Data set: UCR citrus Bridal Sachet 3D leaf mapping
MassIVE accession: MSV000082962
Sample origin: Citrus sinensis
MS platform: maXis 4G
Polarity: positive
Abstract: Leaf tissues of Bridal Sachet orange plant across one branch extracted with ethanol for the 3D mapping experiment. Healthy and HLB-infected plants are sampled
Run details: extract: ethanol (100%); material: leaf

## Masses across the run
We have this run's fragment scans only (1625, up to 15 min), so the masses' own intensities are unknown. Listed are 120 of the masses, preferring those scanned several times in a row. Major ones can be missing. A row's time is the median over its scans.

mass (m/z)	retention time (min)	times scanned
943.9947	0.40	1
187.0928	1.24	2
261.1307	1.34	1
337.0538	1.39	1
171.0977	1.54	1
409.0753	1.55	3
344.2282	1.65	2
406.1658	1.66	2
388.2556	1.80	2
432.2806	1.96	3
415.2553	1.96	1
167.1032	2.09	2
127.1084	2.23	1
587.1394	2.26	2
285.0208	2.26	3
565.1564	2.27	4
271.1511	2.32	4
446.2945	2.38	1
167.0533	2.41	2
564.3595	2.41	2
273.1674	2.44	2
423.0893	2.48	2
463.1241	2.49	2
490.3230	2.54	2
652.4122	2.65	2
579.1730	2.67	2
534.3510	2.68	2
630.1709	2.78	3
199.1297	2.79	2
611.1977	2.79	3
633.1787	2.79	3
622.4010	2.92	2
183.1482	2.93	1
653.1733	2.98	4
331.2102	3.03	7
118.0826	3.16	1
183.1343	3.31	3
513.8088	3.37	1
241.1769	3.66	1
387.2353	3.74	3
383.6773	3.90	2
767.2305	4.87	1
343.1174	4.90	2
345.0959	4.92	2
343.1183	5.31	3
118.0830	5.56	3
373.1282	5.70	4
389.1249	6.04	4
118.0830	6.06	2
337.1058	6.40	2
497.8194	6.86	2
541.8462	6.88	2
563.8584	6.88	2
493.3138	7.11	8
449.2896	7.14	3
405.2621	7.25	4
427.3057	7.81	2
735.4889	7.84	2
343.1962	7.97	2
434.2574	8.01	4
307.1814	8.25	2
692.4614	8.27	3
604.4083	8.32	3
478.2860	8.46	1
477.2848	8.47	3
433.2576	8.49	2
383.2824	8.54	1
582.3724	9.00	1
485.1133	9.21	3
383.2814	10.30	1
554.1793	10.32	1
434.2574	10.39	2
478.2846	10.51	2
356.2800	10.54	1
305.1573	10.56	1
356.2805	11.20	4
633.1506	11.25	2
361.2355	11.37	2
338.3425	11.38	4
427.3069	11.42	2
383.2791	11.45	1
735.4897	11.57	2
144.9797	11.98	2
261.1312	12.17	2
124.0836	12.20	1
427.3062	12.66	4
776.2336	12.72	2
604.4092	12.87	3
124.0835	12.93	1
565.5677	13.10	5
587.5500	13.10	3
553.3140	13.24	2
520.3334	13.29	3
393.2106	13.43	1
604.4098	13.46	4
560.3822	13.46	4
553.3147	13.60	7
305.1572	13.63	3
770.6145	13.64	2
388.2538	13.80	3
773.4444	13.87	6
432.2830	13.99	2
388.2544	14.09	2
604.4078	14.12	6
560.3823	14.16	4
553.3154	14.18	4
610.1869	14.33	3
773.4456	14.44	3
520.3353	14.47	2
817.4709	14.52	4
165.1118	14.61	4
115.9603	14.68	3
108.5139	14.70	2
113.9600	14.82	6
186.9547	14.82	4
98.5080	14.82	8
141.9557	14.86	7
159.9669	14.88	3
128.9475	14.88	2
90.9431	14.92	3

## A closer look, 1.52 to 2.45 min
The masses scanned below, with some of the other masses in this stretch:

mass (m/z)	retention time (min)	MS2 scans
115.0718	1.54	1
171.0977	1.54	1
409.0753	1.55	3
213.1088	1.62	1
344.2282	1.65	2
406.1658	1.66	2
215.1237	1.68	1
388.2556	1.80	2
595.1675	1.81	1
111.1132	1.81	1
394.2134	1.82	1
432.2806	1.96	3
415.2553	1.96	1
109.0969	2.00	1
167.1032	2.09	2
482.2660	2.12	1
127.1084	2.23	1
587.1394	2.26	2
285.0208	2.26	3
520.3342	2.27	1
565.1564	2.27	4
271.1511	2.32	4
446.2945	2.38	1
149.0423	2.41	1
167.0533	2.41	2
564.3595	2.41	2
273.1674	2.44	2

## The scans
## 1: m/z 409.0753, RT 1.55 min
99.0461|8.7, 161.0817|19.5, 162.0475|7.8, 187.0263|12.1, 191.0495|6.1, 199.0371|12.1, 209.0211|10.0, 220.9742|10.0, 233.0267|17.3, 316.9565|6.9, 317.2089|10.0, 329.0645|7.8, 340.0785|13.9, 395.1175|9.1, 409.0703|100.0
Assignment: Ion formula probably C16H18NaO11+. This scan alone may not settle the call. Estimated probability 0.80.
Peak assignments:
161.0817 = C7H13O4+
329.0645 = C15H14NaO7+ (CH4O4 lost)
409.0703 = C16H18NaO11+ (precursor)
Candidates for C16H18O11 [M+Na]+, with the chance of each:
0.11 O-Feruloylgalactaric acid, COc1cc(C=CC(=O)OC(C(=O)O)C(O)C(O)C(O)C(=O)O)ccc1O
0.89 something else

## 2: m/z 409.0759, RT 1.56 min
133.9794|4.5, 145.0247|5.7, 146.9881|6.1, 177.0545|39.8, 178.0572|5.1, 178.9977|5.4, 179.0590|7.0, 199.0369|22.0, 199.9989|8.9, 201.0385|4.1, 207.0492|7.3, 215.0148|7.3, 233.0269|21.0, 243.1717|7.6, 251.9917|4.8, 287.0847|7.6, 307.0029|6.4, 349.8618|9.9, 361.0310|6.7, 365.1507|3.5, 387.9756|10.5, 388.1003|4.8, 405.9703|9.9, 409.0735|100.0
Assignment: Likely O-Feruloylgalactaric acid, COc1cc(C=CC(=O)OC(C(=O)O)C(O)C(O)C(O)C(=O)O)ccc1O (C16H18O11, [M+Na]+). Estimated probability 0.80. Class: Organooxygen compounds. This scan alone may not settle the call.
Peak assignments:
145.0247 = C7H6NaO2+
177.0545 = C10H9O3+ feruloyl acylium
207.0492 = C7H11O7+
215.0148 = C6H8NaO7+
307.0029 = C11H8NaO9+
409.0735 = C16H18NaO11+ (precursor)
Candidates for C16H18O11 [M+Na]+, with the chance of each:
0.80 O-Feruloylgalactaric acid, COc1cc(C=CC(=O)OC(C(=O)O)C(O)C(O)C(O)C(=O)O)ccc1O
0.20 something else

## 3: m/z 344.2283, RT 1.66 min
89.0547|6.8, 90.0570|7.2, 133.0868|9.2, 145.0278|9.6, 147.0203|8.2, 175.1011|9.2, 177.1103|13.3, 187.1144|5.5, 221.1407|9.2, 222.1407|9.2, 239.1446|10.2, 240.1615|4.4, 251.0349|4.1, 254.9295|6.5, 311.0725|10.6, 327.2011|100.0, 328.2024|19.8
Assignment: Likely heptaethylene glycol, OCCOCCOCCOCCOCCOCCOCCO (C14H30O8, [M+NH4]+). Estimated probability 0.89. Class: Organooxygen compounds. This scan alone may not settle the call.
Peak assignments:
327.2011 = C14H31O8+ (NH3 lost)
Candidates for C14H30O8 [M+NH4]+, with the chance of each:
0.89 heptaethylene glycol, OCCOCCOCCOCCOCCOCCOCCO
0.11 something else

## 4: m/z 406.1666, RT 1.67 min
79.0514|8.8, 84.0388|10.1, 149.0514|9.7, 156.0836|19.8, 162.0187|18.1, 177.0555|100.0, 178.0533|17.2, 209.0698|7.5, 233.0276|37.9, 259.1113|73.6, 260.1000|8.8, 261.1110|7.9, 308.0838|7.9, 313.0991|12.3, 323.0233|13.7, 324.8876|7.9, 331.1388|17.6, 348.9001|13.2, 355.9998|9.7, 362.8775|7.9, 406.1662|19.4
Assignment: Ion formula probably C24H24NO5+. This scan alone may not settle the call. Estimated probability 0.82.
Peak assignments:
177.0555 = C10H9O3+
259.1113 = C19H15O+
261.1110 = C15H17O4+
406.1662 = C24H24NO5+ (precursor)

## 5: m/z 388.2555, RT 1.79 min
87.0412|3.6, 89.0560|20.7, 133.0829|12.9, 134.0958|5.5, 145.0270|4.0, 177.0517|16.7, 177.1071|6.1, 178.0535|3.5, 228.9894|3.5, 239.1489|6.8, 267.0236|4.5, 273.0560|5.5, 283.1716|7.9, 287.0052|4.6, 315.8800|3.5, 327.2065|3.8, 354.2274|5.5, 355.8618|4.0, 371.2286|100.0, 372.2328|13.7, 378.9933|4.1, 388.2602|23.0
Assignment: Likely Octaethylene glycol, OCCOCCOCCOCCOCCOCCOCCOCCO (C16H34O9, [M+NH4]+). Estimated probability 0.85. Class: Organooxygen compounds. This scan alone may not settle the call.
Peak assignments:
239.1489 = C10H23O6+ from *OCCOCCOCCOCCOCCO
283.1716 = C12H27O7+ from *OCCOCCOCCOCCOCCOCCO
371.2286 = C16H35O9+ (NH3 lost)
Candidates for C16H34O9 [M+NH4]+, with the chance of each:
0.85 Octaethylene glycol, OCCOCCOCCOCCOCCOCCOCCOCCO
0.15 something else

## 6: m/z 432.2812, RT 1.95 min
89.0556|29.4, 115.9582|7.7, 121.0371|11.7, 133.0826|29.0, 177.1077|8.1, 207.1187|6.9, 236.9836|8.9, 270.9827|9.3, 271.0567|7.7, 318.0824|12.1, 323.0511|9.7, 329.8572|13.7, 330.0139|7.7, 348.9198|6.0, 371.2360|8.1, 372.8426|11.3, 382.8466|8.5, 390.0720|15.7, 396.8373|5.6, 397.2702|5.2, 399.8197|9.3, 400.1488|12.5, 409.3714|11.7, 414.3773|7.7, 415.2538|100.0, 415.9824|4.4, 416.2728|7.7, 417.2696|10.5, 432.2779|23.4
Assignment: Ion formula probably C18H42NO10+. This scan alone may not settle the call.

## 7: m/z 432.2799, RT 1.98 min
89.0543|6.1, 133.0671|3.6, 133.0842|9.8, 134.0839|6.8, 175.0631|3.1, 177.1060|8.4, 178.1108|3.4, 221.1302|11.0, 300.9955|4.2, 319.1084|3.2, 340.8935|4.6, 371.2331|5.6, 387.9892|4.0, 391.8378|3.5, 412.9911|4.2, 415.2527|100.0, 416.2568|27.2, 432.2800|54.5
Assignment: Ion formula probably C18H42NO10+. Another ion of the same compound would help confirm this. Estimated probability 0.81.
Peak assignments:
221.1302 = C17H17+
415.2527 = C18H39O10+ (NH3 lost)
432.2800 = C18H42NO10+ (precursor)

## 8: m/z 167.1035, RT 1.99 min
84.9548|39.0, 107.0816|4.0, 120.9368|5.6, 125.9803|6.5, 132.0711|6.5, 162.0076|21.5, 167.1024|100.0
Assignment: Ion formula probably C6H11N6+. This scan alone may not settle the call.

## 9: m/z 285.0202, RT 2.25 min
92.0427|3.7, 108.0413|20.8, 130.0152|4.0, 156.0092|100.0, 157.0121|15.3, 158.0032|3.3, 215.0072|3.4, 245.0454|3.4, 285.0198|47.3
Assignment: Likely Sulfachloropyridazine, Nc1ccc(S(=O)(=O)Nc2ccc(Cl)nn2)cc1 (C10H9ClN4O2S, [M+H]+). Estimated probability 0.88. Class: Benzene and substituted derivatives.
Candidates for C10H9ClN4O2S [M+H]+, with the chance of each:
0.88 Sulfachloropyridazine, Nc1ccc(S(=O)(=O)Nc2ccc(Cl)nn2)cc1
0.04 Sulfaclozine, Nc1ccc(S(=O)(=O)Nc2cncc(Cl)n2)cc1
0.08 something else

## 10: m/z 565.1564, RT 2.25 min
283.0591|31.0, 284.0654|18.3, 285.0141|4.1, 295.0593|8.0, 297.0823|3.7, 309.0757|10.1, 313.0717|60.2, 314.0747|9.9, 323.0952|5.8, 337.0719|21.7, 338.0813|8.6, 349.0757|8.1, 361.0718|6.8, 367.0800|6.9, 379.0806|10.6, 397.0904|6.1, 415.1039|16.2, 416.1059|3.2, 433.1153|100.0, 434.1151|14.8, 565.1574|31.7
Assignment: Likely formula C26H28O14 ([M+H]+, ion C26H29O14+). Estimated probability 0.99. Class: Flavonoids.
Peak assignments:
283.0591 = C16H11O5+
295.0593 = C17H11O5+
309.0757 = C18H13O5+
313.0717 = C17H13O6+
323.0952 = C12H19O10+
337.0719 = C19H13O6+
349.0757 = C13H17O11+
361.0718 = C14H17O11+
367.0800 = C20H15O7+
397.0904 = C21H17O8+
433.1153 = C21H21O10+
565.1574 = C26H29O14+ (precursor)
Candidates for C26H28O14 [M+H]+, with the chance of each:
0.10 Isovitexin 2''-O-arabinoside, O=c1cc(-c2ccc(O)cc2)oc2cc(O)c(C3OC(CO)C(O)C(O)C3OC3OCC(O)C(O)C3O)c(O)c12
0.06 O=c1cc(-c2ccc(O)cc2)oc2c(C3OC(CO)C(O)C(O)C3OC3OCC(O)C(O)C3O)c(O)cc(O)c12
0.04 O=c1cc(-c2ccc(O)cc2)oc2c(C3OC(CO)C(O)C(O)C3OC3OC(CO)C(O)C3O)c(O)cc(O)c12
0.80 something else

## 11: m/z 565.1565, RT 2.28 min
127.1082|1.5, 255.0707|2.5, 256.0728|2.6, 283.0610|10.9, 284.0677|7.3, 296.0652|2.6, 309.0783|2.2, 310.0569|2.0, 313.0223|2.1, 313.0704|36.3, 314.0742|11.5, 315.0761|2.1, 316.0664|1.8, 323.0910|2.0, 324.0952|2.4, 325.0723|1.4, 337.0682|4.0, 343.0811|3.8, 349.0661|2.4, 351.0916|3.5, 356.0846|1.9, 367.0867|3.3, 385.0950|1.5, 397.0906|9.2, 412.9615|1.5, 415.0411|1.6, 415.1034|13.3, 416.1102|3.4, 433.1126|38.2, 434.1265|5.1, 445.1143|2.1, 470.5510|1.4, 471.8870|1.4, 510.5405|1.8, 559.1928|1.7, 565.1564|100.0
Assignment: Likely formula C26H28O14 ([M+H]+, ion C26H29O14+). Estimated probability 0.95.
Peak assignments:
255.0707 = C8H15O9+
283.0610 = C16H11O5+
309.0783 = C11H17O10+
313.0704 = C17H13O6+
323.0910 = C19H15O5+
337.0682 = C19H13O6+
343.0811 = C18H15O7+
351.0916 = C13H19O11+
367.0867 = C13H19O12+
397.0906 = C21H17O8+
433.1126 = C21H21O10+
445.1143 = C22H21O10+
565.1564 = C26H29O14+ (precursor)
Candidates for C26H28O14 [M+H]+, with the chance of each:
0.10 Isovitexin 2''-O-arabinoside, O=c1cc(-c2ccc(O)cc2)oc2cc(O)c(C3OC(CO)C(O)C(O)C3OC3OCC(O)C(O)C3O)c(O)c12
0.06 O=c1cc(-c2ccc(O)cc2)oc2c(C3OC(CO)C(O)C(O)C3OC3OCC(O)C(O)C3O)c(O)cc(O)c12
0.04 O=c1cc(-c2ccc(O)cc2)oc2c(C3OC(CO)C(O)C(O)C3OC3OC(CO)C(O)C3O)c(O)cc(O)c12
0.80 something else

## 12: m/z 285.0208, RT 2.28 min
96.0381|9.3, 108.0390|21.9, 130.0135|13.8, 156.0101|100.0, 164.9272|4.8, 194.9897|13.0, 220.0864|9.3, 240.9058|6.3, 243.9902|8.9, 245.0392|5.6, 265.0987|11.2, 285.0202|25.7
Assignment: Tentatively Sulfachloropyridazine, Nc1ccc(S(=O)(=O)Nc2ccc(Cl)nn2)cc1 (C10H9ClN4O2S, [M+H]+). Estimated probability 0.61.
Peak assignments:
156.0101 = C6H6NO2S+
285.0202 = C10H10ClN4O2S+ (precursor)
Candidates for C10H9ClN4O2S [M+H]+, with the chance of each:
0.61 Sulfachloropyridazine, Nc1ccc(S(=O)(=O)Nc2ccc(Cl)nn2)cc1
0.39 something else

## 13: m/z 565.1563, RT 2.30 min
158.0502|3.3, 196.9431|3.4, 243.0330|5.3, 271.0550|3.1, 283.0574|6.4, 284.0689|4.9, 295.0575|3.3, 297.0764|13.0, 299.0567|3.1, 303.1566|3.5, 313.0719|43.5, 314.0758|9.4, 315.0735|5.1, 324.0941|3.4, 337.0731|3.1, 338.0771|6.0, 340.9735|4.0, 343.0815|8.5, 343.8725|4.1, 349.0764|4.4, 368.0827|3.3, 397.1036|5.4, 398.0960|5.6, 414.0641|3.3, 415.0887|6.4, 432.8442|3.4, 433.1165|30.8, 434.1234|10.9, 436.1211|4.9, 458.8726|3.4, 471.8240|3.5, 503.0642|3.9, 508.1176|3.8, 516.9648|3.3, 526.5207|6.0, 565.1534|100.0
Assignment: Likely formula C26H28O14 ([M+H]+, ion C26H29O14+). Estimated probability 0.99.
Peak assignments:
243.0330 = C6H11O10+
283.0574 = C16H11O5+
295.0575 = C17H11O5+
297.0764 = C17H13O5+
299.0567 = C16H11O6+
303.1566 = C18H23O4+
313.0719 = C17H13O6+
337.0731 = C12H17O11+
343.0815 = C18H15O7+
349.0764 = C13H17O11+
397.1036 = C25H17O5+
415.0887 = C17H19O12+
565.1534 = C26H29O14+ (precursor)
Candidates for C26H28O14 [M+H]+, with the chance of each:
0.06 O=c1cc(-c2ccc(O)cc2)oc2c(C3OC(CO)C(O)C(O)C3OC3OCC(O)C(O)C3O)c(O)cc(O)c12
0.05 O=c1cc(-c2ccc(O)cc2)oc2c(C3OC(CO)C(O)C(O)C3OC3OC(CO)C(O)C3O)c(O)cc(O)c12
0.89 something else

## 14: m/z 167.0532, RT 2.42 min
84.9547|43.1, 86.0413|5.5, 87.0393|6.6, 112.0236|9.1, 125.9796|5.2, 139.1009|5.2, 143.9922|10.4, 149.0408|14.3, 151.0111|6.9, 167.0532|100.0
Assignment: Ion formula probably C5H11O6+. This scan alone may not settle the call.

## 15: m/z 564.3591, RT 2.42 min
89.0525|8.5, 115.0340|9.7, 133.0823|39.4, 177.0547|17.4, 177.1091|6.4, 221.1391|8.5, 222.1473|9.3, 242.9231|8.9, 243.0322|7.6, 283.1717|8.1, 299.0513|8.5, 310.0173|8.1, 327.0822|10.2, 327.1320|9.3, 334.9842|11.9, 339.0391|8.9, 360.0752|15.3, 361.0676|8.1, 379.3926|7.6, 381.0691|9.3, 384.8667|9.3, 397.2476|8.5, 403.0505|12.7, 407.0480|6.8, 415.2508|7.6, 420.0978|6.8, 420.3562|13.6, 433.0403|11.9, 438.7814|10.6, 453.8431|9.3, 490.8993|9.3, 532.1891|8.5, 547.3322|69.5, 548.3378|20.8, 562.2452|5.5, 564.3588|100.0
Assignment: Ion formula probably C24H54NO13+. This scan alone may not settle the call.

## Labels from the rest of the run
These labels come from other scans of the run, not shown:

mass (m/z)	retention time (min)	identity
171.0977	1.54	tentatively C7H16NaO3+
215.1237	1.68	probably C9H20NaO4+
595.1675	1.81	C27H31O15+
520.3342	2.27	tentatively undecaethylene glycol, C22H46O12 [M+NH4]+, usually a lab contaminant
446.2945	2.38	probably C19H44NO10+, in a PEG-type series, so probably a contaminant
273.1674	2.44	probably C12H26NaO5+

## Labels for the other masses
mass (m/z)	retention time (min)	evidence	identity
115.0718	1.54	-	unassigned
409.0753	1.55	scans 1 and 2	likely O-Feruloylgalactaric acid, C16H18O11 [M+Na]+
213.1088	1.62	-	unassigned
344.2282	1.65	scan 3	likely heptaethylene glycol, C14H30O8 [M+NH4]+, usually a lab contaminant
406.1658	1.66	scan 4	tentatively C24H24NO5+
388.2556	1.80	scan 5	likely Octaethylene glycol, C16H34O9 [M+NH4]+, usually a lab contaminant
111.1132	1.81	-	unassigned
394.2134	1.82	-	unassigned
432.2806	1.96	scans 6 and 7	tentatively C18H42NO10+
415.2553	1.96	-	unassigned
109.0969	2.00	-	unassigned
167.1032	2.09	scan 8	tentatively C6H11N6+
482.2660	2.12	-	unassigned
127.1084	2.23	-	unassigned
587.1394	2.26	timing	probably [M+Na]+ of the molecule that gives 565.1564 (C26H28O14)
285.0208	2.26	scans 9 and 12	likely Sulfachloropyridazine, C10H9ClN4O2S [M+H]+, often an added standard
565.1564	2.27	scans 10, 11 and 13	probably C26H28O14 [M+H]+
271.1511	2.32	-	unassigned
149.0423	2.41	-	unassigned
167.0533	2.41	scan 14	tentatively C5H11O6+
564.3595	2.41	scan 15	tentatively C24H54NO13+, in a PEG-type series, so probably a contaminant

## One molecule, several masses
- At 2.27 min, 2 masses probably come from one molecule, C26H28O14: 565.1564 [M+H]+ and 587.1394 [M+Na]+.